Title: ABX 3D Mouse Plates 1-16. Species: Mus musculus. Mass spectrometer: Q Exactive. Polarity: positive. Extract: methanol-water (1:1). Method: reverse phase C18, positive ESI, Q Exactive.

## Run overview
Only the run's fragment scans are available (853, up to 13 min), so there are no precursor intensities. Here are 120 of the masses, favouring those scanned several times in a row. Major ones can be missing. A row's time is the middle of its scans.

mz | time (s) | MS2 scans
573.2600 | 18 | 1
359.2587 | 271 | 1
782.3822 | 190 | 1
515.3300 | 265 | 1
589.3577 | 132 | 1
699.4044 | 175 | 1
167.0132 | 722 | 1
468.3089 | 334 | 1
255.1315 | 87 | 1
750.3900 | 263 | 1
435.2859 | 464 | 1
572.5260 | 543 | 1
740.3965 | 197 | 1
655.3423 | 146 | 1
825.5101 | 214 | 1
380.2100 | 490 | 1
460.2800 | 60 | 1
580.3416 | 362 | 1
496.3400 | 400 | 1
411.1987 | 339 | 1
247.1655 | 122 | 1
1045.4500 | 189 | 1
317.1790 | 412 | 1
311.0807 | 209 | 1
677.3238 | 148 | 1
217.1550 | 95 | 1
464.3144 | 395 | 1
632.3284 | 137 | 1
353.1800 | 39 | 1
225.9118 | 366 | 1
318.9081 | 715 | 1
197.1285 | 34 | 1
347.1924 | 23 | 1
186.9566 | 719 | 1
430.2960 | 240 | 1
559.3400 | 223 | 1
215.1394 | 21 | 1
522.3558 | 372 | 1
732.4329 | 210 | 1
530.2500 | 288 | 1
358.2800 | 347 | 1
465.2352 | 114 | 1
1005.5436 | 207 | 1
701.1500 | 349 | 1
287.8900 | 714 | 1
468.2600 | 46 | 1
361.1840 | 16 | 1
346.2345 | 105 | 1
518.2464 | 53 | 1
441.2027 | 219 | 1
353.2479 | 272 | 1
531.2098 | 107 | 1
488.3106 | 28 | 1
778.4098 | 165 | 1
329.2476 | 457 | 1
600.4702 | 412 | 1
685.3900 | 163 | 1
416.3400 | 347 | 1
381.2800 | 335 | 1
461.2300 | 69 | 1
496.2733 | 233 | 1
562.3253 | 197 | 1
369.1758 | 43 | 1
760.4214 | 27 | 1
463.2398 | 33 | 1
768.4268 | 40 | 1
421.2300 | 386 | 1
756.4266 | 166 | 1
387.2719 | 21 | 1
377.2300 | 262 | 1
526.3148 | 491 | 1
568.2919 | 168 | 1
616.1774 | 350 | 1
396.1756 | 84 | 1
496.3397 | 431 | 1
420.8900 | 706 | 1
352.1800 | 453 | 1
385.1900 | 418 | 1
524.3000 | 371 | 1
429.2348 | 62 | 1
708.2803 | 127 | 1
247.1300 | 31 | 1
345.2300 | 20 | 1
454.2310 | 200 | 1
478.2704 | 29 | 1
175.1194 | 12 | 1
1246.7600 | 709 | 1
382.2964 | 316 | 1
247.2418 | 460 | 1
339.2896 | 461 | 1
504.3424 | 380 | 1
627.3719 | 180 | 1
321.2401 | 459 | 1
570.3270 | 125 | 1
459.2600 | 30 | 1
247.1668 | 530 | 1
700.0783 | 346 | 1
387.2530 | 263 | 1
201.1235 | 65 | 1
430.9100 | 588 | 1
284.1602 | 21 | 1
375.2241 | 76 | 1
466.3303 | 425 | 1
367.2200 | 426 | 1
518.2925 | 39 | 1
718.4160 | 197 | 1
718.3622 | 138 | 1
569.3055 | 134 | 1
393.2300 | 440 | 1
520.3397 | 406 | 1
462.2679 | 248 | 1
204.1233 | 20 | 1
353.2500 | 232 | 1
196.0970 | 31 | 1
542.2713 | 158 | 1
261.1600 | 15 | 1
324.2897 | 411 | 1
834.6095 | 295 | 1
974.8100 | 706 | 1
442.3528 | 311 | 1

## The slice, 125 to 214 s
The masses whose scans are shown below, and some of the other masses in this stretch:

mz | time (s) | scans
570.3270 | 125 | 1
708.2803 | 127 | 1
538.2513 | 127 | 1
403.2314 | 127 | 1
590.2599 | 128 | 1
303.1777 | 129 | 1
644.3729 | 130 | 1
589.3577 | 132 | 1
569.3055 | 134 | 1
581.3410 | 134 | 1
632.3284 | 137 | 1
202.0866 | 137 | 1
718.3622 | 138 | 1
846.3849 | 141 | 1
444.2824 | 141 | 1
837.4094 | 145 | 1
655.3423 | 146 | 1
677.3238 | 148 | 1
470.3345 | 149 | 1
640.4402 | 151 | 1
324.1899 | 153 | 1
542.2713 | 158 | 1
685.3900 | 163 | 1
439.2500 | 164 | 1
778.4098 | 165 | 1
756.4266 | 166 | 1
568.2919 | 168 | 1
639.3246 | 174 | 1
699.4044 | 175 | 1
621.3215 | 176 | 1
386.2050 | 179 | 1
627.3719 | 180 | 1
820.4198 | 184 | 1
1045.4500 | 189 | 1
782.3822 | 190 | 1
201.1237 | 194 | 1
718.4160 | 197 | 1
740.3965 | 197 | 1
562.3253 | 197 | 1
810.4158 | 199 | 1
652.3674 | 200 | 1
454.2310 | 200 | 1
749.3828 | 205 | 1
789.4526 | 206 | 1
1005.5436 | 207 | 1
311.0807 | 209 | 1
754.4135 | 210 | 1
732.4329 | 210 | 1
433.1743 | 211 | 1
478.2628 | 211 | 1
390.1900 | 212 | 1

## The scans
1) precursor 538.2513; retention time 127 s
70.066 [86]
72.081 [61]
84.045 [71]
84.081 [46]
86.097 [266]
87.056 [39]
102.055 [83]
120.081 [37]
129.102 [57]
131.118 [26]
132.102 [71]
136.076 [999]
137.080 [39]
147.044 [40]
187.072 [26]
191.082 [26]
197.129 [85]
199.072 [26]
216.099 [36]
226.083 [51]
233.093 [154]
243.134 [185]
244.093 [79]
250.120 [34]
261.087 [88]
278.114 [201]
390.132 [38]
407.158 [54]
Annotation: Likely formula C24H35N5O9 ([M+H]+, ion C24H36N5O9+). Confidence 0.99.
Annotated peaks:
- m/z 70.066 C4H8N+
- m/z 72.081 C4H10N+
- m/z 84.045 C4H6NO+
- m/z 84.081 C5H10N+
- m/z 86.097 C5H12N+
- m/z 102.055 C4H8NO2+
- m/z 129.102 C6H13N2O+
- m/z 132.102 C6H14NO2+
- m/z 136.076 C8H10NO+
- m/z 147.044 C9H7O2+
- m/z 197.129 C10H17N2O2+
- m/z 226.083 C9H12N3O4+
- m/z 233.093 C12H13N2O3+
- m/z 243.134 C11H19N2O4+
- m/z 244.093 C9H14N3O5+
- m/z 261.087 C13H13N2O4+
- m/z 278.114 C13H16N3O4+
- m/z 407.158 C18H23N4O7+
Chance of each structure for C24H35N5O9 [M+H]+:
- 7% CC(C)CC(NC(=O)C(CCC(=O)O)NC(=O)C(CC(N)=O)NC(=O)C(N)Cc1ccc(O)cc1)C(=O)O (in silico)
- 7% CCC(C)C(NC(=O)C(CCC(=O)O)NC(=O)C(CC(N)=O)NC(=O)C(N)Cc1ccc(O)cc1)C(=O)O (in silico)
- 86% something else

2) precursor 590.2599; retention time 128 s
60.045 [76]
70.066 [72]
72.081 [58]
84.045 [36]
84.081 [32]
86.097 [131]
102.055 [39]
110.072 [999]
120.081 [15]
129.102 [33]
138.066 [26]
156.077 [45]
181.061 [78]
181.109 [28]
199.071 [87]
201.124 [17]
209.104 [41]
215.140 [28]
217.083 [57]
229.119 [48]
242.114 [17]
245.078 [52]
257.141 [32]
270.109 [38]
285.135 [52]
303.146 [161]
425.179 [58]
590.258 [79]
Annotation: Likely formula C26H35N7O9 ([M+H]+, ion C26H36N7O9+). Confidence 0.92. Likely class: Polypeptides.
Annotated peaks:
- m/z 60.045 C2H6NO+
- m/z 70.066 C4H8N+
- m/z 72.081 C4H10N+
- m/z 86.097 C5H12N+
- m/z 110.072 C5H8N3+
- m/z 156.077 C6H10N3O2+
- m/z 181.061 C8H9N2O3+
- m/z 199.071 C8H11N2O4+
- m/z 209.104 C9H13N4O2+
- m/z 217.083 C8H13N2O5+
- m/z 229.119 C10H17N2O4+
- m/z 425.179 C17H25N6O7+
- m/z 590.258 C26H36N7O9+ precursor
Chance of each structure for C26H35N7O9 [M+H]+:
- 4% CC(NC(=O)C(NC(=O)C(N)CC(=O)O)C(C)O)C(=O)NC(Cc1cnc[nH]1)C(=O)NC(Cc1ccccc1)C(=O)O (in silico)
- 3% CC(NC(=O)C(CCC(=O)O)NC(=O)C(N)CO)C(=O)NC(Cc1cnc[nH]1)C(=O)NC(Cc1ccccc1)C(=O)O (in silico)
- 3% CC(NC(=O)C(CO)NC(=O)C(N)CCC(=O)O)C(=O)NC(Cc1cnc[nH]1)C(=O)NC(Cc1ccccc1)C(=O)O (in silico)
- 90% something else

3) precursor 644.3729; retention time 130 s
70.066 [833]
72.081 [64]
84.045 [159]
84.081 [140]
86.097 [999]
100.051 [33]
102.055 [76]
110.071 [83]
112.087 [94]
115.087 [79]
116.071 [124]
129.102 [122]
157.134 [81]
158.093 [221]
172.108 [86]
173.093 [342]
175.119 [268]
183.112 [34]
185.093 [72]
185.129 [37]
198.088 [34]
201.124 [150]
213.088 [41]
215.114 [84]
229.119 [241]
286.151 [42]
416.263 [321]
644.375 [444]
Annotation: Likely formula C27H49N9O9 ([M+H]+, ion C27H50N9O9+). Confidence 0.97.
Annotated peaks:
- m/z 70.066 C4H8N+
- m/z 72.081 C4H10N+
- m/z 84.045 C4H6NO+
- m/z 84.081 C5H10N+
- m/z 86.097 C5H12N+
- m/z 102.055 C4H8NO2+
- m/z 110.071 C5H8N3+
- m/z 112.087 C5H10N3+
- m/z 115.087 C5H11N2O+
- m/z 116.071 C5H10NO2+
- m/z 129.102 C6H13N2O+
- m/z 157.134 C8H17N2O+
- m/z 158.093 C6H12N3O2+
- m/z 172.108 C7H14N3O2+
- m/z 173.093 C7H13N2O3+
- m/z 175.119 C6H15N4O2+
- m/z 185.093 C8H13N2O3+
- m/z 201.124 C9H17N2O3+
- m/z 215.114 C8H15N4O3+
- m/z 229.119 C10H17N2O4+
- m/z 644.375 C27H50N9O9+ precursor

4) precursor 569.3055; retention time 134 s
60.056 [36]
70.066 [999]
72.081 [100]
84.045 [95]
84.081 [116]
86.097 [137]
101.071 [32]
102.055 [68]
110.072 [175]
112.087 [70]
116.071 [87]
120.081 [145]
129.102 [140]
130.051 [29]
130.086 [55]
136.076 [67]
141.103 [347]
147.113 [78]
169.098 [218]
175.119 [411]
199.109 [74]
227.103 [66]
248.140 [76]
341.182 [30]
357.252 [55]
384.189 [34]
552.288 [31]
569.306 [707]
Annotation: Likely formula C24H40N8O8 ([M+H]+, ion C24H41N8O8+). Confidence 0.93. Likely class: Polypeptides.
Annotated peaks:
- m/z 70.066 C4H8N+
- m/z 72.081 C4H10N+
- m/z 84.045 C4H6NO+
- m/z 84.081 C5H10N+
- m/z 86.097 C5H12N+
- m/z 102.055 C4H8NO2+
- m/z 110.072 C5H8N3+
- m/z 112.087 C5H10N3+
- m/z 116.071 C5H10NO2+
- m/z 120.081 C8H10N+
- m/z 129.102 C6H13N2O+
- m/z 130.086 C6H12NO2+
- m/z 136.076 C8H10NO+
- m/z 141.103 C7H13N2O+
- m/z 147.113 C6H15N2O2+
- m/z 169.098 C8H13N2O2+
- m/z 175.119 C6H15N4O2+
- m/z 199.109 C9H15N2O3+
- m/z 227.103 C10H15N2O4+
- m/z 248.140 C13H18N3O2+
- m/z 569.306 C24H41N8O8+ precursor
Chance of each structure for C24H40N8O8 [M+H]+:
- 17% CC(N)C(=O)N1CCCC1C(=O)N1CCCC1C(=O)NC(CCC(=O)O)C(=O)NC(CCCNC(=N)N)C(=O)O (in silico)
- 83% something else

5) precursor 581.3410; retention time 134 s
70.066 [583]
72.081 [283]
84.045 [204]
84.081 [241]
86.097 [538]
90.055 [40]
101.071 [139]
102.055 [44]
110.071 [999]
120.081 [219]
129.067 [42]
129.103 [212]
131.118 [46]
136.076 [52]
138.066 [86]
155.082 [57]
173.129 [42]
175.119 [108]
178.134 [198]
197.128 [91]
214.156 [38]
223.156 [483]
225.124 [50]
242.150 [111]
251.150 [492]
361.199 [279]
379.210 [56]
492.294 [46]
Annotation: Likely formula C26H44N8O7 ([M+H]+, ion C26H45N8O7+). Confidence 0.92.
Annotated peaks:
- m/z 70.066 C4H8N+
- m/z 72.081 C4H10N+
- m/z 84.045 C4H6NO+
- m/z 84.081 C5H10N+
- m/z 86.097 C5H12N+
- m/z 101.071 C4H9N2O+
- m/z 102.055 C4H8NO2+
- m/z 110.071 C5H8N3+
- m/z 120.081 C8H10N+
- m/z 129.067 C5H9N2O2+
- m/z 129.103 C6H13N2O+
- m/z 131.118 C6H15N2O+
- m/z 136.076 C8H10NO+
- m/z 138.066 C6H8N3O+
- m/z 155.082 C7H11N2O2+
- m/z 173.129 C8H17N2O2+
- m/z 175.119 C6H15N4O2+
- m/z 178.134 C10H16N3+
- m/z 197.128 C10H17N2O2+
- m/z 223.156 C11H19N4O+
- m/z 225.124 C11H17N2O3+
- m/z 242.150 C11H20N3O3+
- m/z 379.210 C17H27N6O4+
- m/z 492.294 C23H38N7O5+
Chance of each structure for C26H44N8O7 [M+H]+:
- 8% CC(C)CC(NC(=O)C(N)Cc1cnc[nH]1)C(=O)NC(CCC(N)=O)C(=O)NC(CC(C)C)C(=O)NC(C)C(=O)O (in silico)
- 4% CC(C)CC(N)C(=O)NC(Cc1cnc[nH]1)C(=O)NC(CCC(N)=O)C(=O)NC(CC(C)C)C(=O)NC(C)C(=O)O (in silico)
- 88% something else

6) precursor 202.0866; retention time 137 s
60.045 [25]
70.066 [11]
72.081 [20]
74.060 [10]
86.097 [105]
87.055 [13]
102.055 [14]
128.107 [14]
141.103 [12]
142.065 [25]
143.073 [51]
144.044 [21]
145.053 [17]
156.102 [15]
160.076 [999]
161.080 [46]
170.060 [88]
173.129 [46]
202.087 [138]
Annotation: Ion formula C12H12NO2+; adduct and structure open. Confidence 1.00. Likely class: Indoles and derivatives.
Annotated peaks:
- m/z 160.076 C10H10NO+
- m/z 170.060 C11H8NO+
- m/z 202.087 C12H12NO2+ precursor

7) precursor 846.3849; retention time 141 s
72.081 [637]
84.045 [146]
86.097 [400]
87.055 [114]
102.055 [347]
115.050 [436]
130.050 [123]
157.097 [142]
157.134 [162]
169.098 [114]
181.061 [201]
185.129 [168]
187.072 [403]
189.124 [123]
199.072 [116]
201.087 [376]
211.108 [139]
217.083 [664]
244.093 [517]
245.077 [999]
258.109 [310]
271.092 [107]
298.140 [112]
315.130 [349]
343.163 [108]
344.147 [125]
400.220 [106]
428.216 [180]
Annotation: Likely formula C34H55N9O16 ([M+H]+, ion C34H56N9O16+). Confidence 0.94.
Annotated peaks:
- m/z 72.081 C4H10N+
- m/z 84.045 C4H6NO+
- m/z 86.097 C5H12N+
- m/z 87.055 C3H7N2O+
- m/z 102.055 C4H8NO2+
- m/z 115.050 C4H7N2O2+
- m/z 130.050 C5H8NO3+
- m/z 157.097 C7H13N2O2+
- m/z 157.134 C8H17N2O+
- m/z 169.098 C8H13N2O2+
- m/z 181.061 C8H9N2O3+
- m/z 185.129 C9H17N2O2+
- m/z 187.072 C7H11N2O4+
- m/z 189.124 C8H17N2O3+
- m/z 199.072 C8H11N2O4+
- m/z 201.087 C8H13N2O4+
- m/z 211.108 C10H15N2O3+
- m/z 244.093 C9H14N3O5+
- m/z 245.077 C9H13N2O6+
- m/z 271.092 C11H15N2O6+

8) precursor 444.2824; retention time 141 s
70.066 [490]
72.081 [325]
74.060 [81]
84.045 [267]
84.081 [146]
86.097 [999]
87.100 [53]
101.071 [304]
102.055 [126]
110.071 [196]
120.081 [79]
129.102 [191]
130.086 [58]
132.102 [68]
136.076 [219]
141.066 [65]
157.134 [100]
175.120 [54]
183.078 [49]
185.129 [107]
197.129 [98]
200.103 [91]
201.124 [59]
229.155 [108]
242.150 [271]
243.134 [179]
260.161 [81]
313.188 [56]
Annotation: Likely formula C20H37N5O6 ([M+H]+, ion C20H38N5O6+). Confidence 0.92.
Annotated peaks:
- m/z 70.066 C4H8N+
- m/z 72.081 C4H10N+
- m/z 74.060 C3H8NO+
- m/z 84.045 C4H6NO+
- m/z 84.081 C5H10N+
- m/z 86.097 C5H12N+
- m/z 101.071 C4H9N2O+
- m/z 102.055 C4H8NO2+
- m/z 110.071 C5H8N3+
- m/z 120.081 C8H10N+
- m/z 129.102 C6H13N2O+
- m/z 130.086 C6H12NO2+
- m/z 132.102 C6H14NO2+
- m/z 136.076 C8H10NO+
- m/z 141.066 C6H9N2O2+
- m/z 157.134 C8H17N2O+
- m/z 175.120 C6H15N4O2+
- m/z 183.078 C8H11N2O3+
- m/z 185.129 C9H17N2O2+
- m/z 197.129 C10H17N2O2+
- m/z 200.103 C8H14N3O3+
- m/z 201.124 C9H17N2O3+
- m/z 229.155 C11H21N2O3+
- m/z 242.150 C11H20N3O3+
- m/z 243.134 C11H19N2O4+
- m/z 260.161 C11H22N3O4+
- m/z 313.188 C14H25N4O4+

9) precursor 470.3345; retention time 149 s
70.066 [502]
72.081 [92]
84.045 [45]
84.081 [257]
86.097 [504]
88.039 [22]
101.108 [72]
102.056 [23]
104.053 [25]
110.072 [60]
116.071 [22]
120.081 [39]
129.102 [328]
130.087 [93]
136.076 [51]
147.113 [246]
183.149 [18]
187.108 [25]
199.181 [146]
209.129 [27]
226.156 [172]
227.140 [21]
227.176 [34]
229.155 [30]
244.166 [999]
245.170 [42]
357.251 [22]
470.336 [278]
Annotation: Ion formula C23H44N5O5+; adduct and structure open. Confidence 1.00.
Annotated peaks:
- m/z 70.066 C4H8N+
- m/z 72.081 C4H10N+
- m/z 84.045 C4H6NO+
- m/z 84.081 C5H10N+
- m/z 86.097 C5H12N+
- m/z 101.108 C5H13N2+
- m/z 110.072 C5H8N3+
- m/z 129.102 C6H13N2O+
- m/z 130.087 C6H12NO2+
- m/z 136.076 C8H10NO+
- m/z 147.113 C6H15N2O2+
- m/z 199.181 C11H23N2O+
- m/z 226.156 C11H20N3O2+
- m/z 244.166 C11H22N3O3+
- m/z 470.336 C23H44N5O5+ precursor

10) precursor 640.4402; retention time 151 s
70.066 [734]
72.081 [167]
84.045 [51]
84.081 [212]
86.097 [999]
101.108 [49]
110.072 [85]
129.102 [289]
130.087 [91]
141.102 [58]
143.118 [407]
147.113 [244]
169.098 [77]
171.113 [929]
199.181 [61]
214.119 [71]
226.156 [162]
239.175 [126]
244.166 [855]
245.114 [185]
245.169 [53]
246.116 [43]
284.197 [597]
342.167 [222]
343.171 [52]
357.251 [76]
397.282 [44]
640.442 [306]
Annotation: Likely formula C31H57N7O7 ([M+H]+, ion C31H58N7O7+). Confidence 0.95.
Annotated peaks:
- m/z 70.066 C4H8N+
- m/z 72.081 C4H10N+
- m/z 84.045 C4H6NO+
- m/z 84.081 C5H10N+
- m/z 86.097 C5H12N+
- m/z 101.108 C5H13N2+
- m/z 110.072 C5H8N3+
- m/z 129.102 C6H13N2O+
- m/z 130.087 C6H12NO2+
- m/z 141.102 C7H13N2O+
- m/z 143.118 C7H15N2O+
- m/z 147.113 C6H15N2O2+
- m/z 169.098 C8H13N2O2+
- m/z 171.113 C8H15N2O2+
- m/z 199.181 C11H23N2O+
- m/z 214.119 C9H16N3O3+
- m/z 226.156 C11H20N3O2+
- m/z 239.175 C13H23N2O2+
- m/z 244.166 C11H22N3O3+
- m/z 245.114 C10H17N2O5+
- m/z 284.197 C14H26N3O3+
- m/z 357.251 C17H33N4O4+
- m/z 397.282 C20H37N4O4+
- m/z 640.442 C31H58N7O7+ precursor

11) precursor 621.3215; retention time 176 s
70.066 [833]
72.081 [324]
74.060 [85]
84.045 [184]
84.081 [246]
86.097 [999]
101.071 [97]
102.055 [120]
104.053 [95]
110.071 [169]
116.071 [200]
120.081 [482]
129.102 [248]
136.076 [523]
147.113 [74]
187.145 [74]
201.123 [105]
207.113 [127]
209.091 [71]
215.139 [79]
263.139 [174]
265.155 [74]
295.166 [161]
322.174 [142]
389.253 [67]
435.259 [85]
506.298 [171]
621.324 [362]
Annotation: Likely formula C27H46N6O9 ([M+Na]+, ion C27H46N6NaO9+). Confidence 0.84. Likely class: Polypeptides. This ion alone may not settle the call.
Annotated peaks:
- m/z 70.066 C4H8N+
- m/z 72.081 C4H10N+
- m/z 74.060 C3H8NO+
- m/z 84.045 C4H6NO+
- m/z 84.081 C5H10N+
- m/z 86.097 C5H12N+
- m/z 101.071 C4H9N2O+
- m/z 102.055 C4H8NO2+
- m/z 110.071 C5H8N3+
- m/z 116.071 C5H10NO2+
- m/z 120.081 C8H10N+
- m/z 129.102 C6H13N2O+
- m/z 136.076 C8H10NO+
- m/z 147.113 C6H15N2O2+
- m/z 187.145 C9H19N2O2+
- m/z 201.123 C9H17N2O3+
- m/z 207.113 C11H15N2O2+
- m/z 215.139 C10H19N2O3+
- m/z 263.139 C14H19N2O3+
- m/z 265.155 C14H21N2O3+
- m/z 621.324 C27H46N6NaO9+ precursor

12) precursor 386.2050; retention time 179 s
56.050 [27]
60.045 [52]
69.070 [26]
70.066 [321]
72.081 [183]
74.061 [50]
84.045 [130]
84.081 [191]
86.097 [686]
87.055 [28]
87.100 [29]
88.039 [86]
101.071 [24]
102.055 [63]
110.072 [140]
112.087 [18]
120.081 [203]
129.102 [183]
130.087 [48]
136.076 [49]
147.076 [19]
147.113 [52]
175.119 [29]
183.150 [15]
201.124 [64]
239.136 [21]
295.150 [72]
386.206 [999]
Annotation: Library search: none. No formula scored well. Fragments with one fitting formula: 147.113 C6H15N2O2+, 136.076 C8H10NO+, 130.087 C6H12NO2+, 129.102 C6H13N2O+, 120.081 C8H10N+, 110.072 C5H8N3+, 102.055 C4H8NO2+, 88.039 C3H6NO2+, 86.097 C5H12N+, 84.081 C5H10N+, 84.045 C4H6NO+, 74.061 C3H8NO+, 72.081 C4H10N+, 70.066 C4H8N+, 60.045 C2H6NO+. Often a marker: 120.081 (phenylalanine immonium), 110.072 (histidine immonium), 86.097 (leucine or isoleucine immonium); isomers are possible.

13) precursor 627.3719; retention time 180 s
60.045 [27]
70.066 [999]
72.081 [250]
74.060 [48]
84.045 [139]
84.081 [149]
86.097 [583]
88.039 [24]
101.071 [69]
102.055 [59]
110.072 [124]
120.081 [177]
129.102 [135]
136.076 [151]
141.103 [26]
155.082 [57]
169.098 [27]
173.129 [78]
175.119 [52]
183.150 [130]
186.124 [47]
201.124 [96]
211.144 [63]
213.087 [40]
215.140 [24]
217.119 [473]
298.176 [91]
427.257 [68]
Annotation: [M+H]+ of C29H50N6O9; a weak lead is CCC(C)C(NC(=O)C1CCCN1C(=O)C(NC(=O)C1CCCN1C(=O)C(NC(=O)C(N)CO)C(C)CC)C(C)O)C(=O)O or something close to it. Confidence 0.52. Likely class: Polypeptides.
Annotated peaks:
- m/z 70.066 C4H8N+
- m/z 72.081 C4H10N+
- m/z 74.060 C3H8NO+
- m/z 84.045 C4H6NO+
- m/z 84.081 C5H10N+
- m/z 86.097 C5H12N+
- m/z 101.071 C4H9N2O+
- m/z 102.055 C4H8NO2+
- m/z 110.072 C5H8N3+
- m/z 120.081 C8H10N+
- m/z 129.102 C6H13N2O+
- m/z 136.076 C8H10NO+
- m/z 155.082 C7H11N2O2+
- m/z 173.129 C8H17N2O2+
- m/z 175.119 C6H15N4O2+
- m/z 183.150 C10H19N2O+
- m/z 186.124 C8H16N3O2+
- m/z 201.124 C9H17N2O3+
- m/z 211.144 C11H19N2O2+
- m/z 213.087 C9H13N2O4+
- m/z 217.119 C9H17N2O4+
- m/z 298.176 C14H24N3O4+

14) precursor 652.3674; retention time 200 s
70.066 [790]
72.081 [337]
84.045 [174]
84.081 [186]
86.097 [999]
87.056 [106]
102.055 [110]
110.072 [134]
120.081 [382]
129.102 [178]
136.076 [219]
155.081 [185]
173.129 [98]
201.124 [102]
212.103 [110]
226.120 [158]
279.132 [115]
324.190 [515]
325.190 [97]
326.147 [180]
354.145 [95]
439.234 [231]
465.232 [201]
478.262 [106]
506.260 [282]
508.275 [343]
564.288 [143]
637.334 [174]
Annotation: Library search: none. No formula scored well. Fragments with one fitting formula: 173.129 C8H17N2O2+, 136.076 C8H10NO+, 129.102 C6H13N2O+, 120.081 C8H10N+, 110.072 C5H8N3+, 102.055 C4H8NO2+, 87.056 C3H7N2O+, 86.097 C5H12N+, 84.081 C5H10N+, 84.045 C4H6NO+, 72.081 C4H10N+, 70.066 C4H8N+. Often a marker: 136.076 (tyrosine immonium), 120.081 (phenylalanine immonium), 86.097 (leucine or isoleucine immonium); isomers are possible.

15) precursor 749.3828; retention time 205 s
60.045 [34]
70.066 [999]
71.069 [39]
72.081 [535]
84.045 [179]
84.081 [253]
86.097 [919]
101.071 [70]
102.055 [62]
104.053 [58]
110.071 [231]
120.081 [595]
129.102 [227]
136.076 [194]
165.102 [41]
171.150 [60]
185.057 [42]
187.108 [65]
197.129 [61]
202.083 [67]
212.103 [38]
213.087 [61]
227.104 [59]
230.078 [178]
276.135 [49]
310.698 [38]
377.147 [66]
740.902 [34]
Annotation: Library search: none. Candidate ion formulas, none certain: C33H57N4O15+ 0.50. The first would be C33H56N4O15 as [M+H]+. Assuming C33H57N4O15+: assigned product ions: 377.147 C17H21N4O6+, 276.135 C14H18N3O3+, 230.078 C8H12N3O5+, 227.104 C10H15N2O4+, 213.087 C9H13N2O4+, 202.083 C7H12N3O4+, 197.129 C10H17N2O2+, 187.108 C8H15N2O3+, 185.057 C7H9N2O4+, 171.150 C9H19N2O+, 165.102 C9H13N2O+, 136.076 C8H10NO+, 129.102 C6H13N2O+, 120.081 C8H10N+, 110.071 C5H8N3+, 102.055 C4H8NO2+, 101.071 C4H9N2O+, 86.097 C5H12N+, 84.081 C5H10N+, 84.045 C4H6NO+, 72.081 C4H10N+, 70.066 C4H8N+.

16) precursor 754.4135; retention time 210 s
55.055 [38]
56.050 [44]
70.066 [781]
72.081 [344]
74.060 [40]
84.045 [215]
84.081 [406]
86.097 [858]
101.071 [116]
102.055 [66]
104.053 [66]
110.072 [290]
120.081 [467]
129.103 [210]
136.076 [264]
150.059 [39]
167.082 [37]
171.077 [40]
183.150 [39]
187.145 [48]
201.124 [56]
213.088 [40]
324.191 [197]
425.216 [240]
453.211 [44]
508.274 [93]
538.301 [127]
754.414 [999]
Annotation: Best ion formula, uncertain: C36H57N7NaO9+. This ion alone may not settle the call. Confidence 0.51.
Annotated peaks:
- m/z 55.055 C4H7+
- m/z 56.050 C3H6N+
- m/z 70.066 C4H8N+
- m/z 72.081 C4H10N+
- m/z 74.060 C3H8NO+
- m/z 84.045 C4H6NO+
- m/z 84.081 C5H10N+
- m/z 86.097 C5H12N+
- m/z 101.071 C4H9N2O+
- m/z 102.055 C4H8NO2+
- m/z 110.072 C5H8N3+
- m/z 120.081 C8H10N+
- m/z 129.103 C6H13N2O+
- m/z 136.076 C8H10NO+
- m/z 167.082 C8H11N2O2+
- m/z 171.077 C7H11N2O3+
- m/z 183.150 C10H19N2O+
- m/z 187.145 C9H19N2O2+
- m/z 201.124 C9H17N2O3+
- m/z 754.414 C36H57N7NaO9+ precursor

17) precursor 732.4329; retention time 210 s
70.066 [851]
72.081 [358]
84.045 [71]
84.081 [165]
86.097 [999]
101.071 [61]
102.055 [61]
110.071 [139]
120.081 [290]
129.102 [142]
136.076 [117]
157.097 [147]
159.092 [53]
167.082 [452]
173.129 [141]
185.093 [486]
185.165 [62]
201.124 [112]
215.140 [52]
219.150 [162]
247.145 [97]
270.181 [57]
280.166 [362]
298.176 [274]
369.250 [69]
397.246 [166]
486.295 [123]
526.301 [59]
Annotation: Likely formula C36H57N7O9 ([M+H]+, ion C36H58N7O9+). This scan alone may not settle the call. Confidence 0.70.
Annotated peaks:
- m/z 70.066 C4H8N+
- m/z 72.081 C4H10N+
- m/z 84.045 C4H6NO+
- m/z 84.081 C5H10N+
- m/z 86.097 C5H12N+
- m/z 101.071 C4H9N2O+
- m/z 102.055 C4H8NO2+
- m/z 110.071 C5H8N3+
- m/z 120.081 C8H10N+
- m/z 129.102 C6H13N2O+
- m/z 136.076 C8H10NO+
- m/z 157.097 C7H13N2O2+
- m/z 159.092 C10H11N2+
- m/z 167.082 C8H11N2O2+
- m/z 173.129 C8H17N2O2+
- m/z 185.093 C8H13N2O3+
- m/z 185.165 C10H21N2O+
- m/z 201.124 C9H17N2O3+
- m/z 215.140 C10H19N2O3+
- m/z 219.150 C13H19N2O+
- m/z 247.145 C14H19N2O2+
- m/z 270.181 C13H24N3O3+
- m/z 280.166 C14H22N3O3+
- m/z 298.176 C14H24N3O4+
- m/z 397.246 C19H33N4O5+

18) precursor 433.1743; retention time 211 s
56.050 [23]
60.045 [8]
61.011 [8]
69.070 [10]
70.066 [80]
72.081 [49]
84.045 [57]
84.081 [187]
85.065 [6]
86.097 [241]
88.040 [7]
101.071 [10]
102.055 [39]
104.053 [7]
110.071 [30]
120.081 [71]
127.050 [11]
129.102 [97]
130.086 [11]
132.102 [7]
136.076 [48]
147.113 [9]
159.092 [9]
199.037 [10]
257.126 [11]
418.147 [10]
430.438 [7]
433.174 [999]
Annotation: Best ion formula, uncertain: C23H26N2NaO5+. Confidence 0.70.
Annotated peaks:
- m/z 56.050 C3H6N+
- m/z 69.070 C5H9+
- m/z 70.066 C4H8N+
- m/z 72.081 C4H10N+
- m/z 84.045 C4H6NO+
- m/z 84.081 C5H10N+
- m/z 86.097 C5H12N+
- m/z 101.071 C4H9N2O+
- m/z 102.055 C4H8NO2+
- m/z 120.081 C8H10N+
- m/z 127.050 C5H7N2O2+
- m/z 129.102 C6H13N2O+
- m/z 130.086 C6H12NO2+
- m/z 136.076 C8H10NO+
- m/z 199.037 C10H8NaO3+
- m/z 257.126 C13H18N2NaO2+
- m/z 433.174 C23H26N2NaO5+ precursor

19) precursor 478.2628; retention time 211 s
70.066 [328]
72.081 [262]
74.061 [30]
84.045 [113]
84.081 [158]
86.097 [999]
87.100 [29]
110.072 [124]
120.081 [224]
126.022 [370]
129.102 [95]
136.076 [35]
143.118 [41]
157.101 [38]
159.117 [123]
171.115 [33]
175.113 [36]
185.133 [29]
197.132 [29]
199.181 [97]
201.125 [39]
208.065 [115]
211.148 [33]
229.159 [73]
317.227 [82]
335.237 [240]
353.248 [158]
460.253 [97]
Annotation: Best ion formula, uncertain: C26H40NO5S+. Confidence 0.86. Likely class: Steroids and steroid derivatives.
Annotated peaks:
- m/z 70.066 C4H8N+
- m/z 72.081 C4H10N+
- m/z 84.045 C4H6NO+
- m/z 84.081 C5H10N+
- m/z 86.097 C5H12N+
- m/z 120.081 C8H10N+
- m/z 126.022 C2H8NO3S+
- m/z 159.117 C12H15+
- m/z 208.065 C7H14NO4S+
- m/z 229.159 C16H21O+
- m/z 317.227 C24H29+
- m/z 335.237 C24H31O+
- m/z 353.248 C24H33O2+
- m/z 460.253 C26H38NO4S+

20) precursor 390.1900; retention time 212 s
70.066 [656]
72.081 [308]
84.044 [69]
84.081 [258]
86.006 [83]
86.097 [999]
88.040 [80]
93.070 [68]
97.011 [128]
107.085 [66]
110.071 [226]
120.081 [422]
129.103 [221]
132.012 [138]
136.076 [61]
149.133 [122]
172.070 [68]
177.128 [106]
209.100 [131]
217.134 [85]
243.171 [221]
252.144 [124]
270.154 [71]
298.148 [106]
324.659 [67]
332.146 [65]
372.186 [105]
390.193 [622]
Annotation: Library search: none. No formula scored well. Fragments with one fitting formula: 149.133 C11H17+, 136.076 C8H10NO+, 129.103 C6H13N2O+, 120.081 C8H10N+, 110.071 C5H8N3+, 107.085 C8H11+, 93.070 C7H9+, 88.040 C3H6NO2+, 86.097 C5H12N+, 84.081 C5H10N+, 84.044 C4H6NO+, 72.081 C4H10N+, 70.066 C4H8N+. Often a marker: 120.081 (phenylalanine immonium), 110.071 (histidine immonium), 86.097 (leucine or isoleucine immonium); isomers are possible.

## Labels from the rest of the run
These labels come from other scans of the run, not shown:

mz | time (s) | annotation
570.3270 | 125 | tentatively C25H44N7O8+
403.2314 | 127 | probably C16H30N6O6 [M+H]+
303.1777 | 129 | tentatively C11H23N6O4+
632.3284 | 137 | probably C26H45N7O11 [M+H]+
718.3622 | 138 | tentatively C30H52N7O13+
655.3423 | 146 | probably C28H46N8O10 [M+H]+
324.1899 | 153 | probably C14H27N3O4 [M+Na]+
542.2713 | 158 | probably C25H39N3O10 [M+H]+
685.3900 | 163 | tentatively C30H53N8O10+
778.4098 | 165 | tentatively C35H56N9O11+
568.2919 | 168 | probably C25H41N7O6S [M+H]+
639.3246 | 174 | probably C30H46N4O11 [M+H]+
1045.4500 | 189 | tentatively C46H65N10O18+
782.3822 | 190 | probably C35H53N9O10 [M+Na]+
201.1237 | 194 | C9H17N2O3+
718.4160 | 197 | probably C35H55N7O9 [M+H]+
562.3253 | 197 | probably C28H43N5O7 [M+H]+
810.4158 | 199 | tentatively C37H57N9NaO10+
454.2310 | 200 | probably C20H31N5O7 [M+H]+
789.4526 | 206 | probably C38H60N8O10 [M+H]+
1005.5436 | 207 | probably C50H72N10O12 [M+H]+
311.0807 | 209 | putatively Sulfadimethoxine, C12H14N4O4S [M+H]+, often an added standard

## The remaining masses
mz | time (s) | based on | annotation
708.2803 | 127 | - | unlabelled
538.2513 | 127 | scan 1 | probably C24H35N5O9 [M+H]+
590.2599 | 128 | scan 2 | probably C26H35N7O9 [M+H]+
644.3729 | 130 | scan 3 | probably C27H49N9O9 [M+H]+
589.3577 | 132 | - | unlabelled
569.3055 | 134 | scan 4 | probably C24H40N8O8 [M+H]+
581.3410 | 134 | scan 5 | probably C26H44N8O7 [M+H]+
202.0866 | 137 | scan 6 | C12H12NO2+
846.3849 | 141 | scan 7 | probably C34H55N9O16 [M+H]+
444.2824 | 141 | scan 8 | probably C20H37N5O6 [M+H]+
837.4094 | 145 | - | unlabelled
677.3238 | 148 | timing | probably [M+Na]+ of the molecule that gives 655.3423 (C28H46N8O10)
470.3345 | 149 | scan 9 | C23H44N5O5+
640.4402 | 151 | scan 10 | probably C31H57N7O7 [M+H]+
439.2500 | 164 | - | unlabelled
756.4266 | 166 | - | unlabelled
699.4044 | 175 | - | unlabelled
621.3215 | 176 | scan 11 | probably C27H46N6O9 [M+Na]+
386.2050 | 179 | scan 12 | unlabelled
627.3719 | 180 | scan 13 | tentatively CCC(C)C(NC(=O)C1CCCN1C(=O)C(NC(=O)C1CCCN1C(=O)C(NC(=O)C(N)CO)C(C)CC)C(C)O)C(=O)O or an isomer, C29H50N6O9 [M+H]+
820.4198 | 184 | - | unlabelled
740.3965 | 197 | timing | probably [M+Na]+ of the molecule that gives 718.4160 (C35H55N7O9)
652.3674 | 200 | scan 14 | unlabelled
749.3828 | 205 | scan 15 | unlabelled
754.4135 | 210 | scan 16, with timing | probably [M+Na]+ of the molecule that gives 732.4329 (C36H57N7O9)
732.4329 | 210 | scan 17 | probably C36H57N7O9 [M+H]+
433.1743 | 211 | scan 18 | tentatively C23H26N2NaO5+
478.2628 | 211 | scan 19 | tentatively C26H40NO5S+
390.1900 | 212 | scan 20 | unlabelled

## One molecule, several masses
- At 146 s, 2 masses probably come from one molecule, C28H46N8O10: 655.3423 [M+H]+ and 677.3238 [M+Na]+.
- At 197 s, 2 masses probably come from one molecule, C35H55N7O9: 718.4160 [M+H]+ and 740.3965 [M+Na]+.
- At 210 s, 2 masses probably come from one molecule, C36H57N7O9: 732.4329 [M+H]+ and 754.4135 [M+Na]+.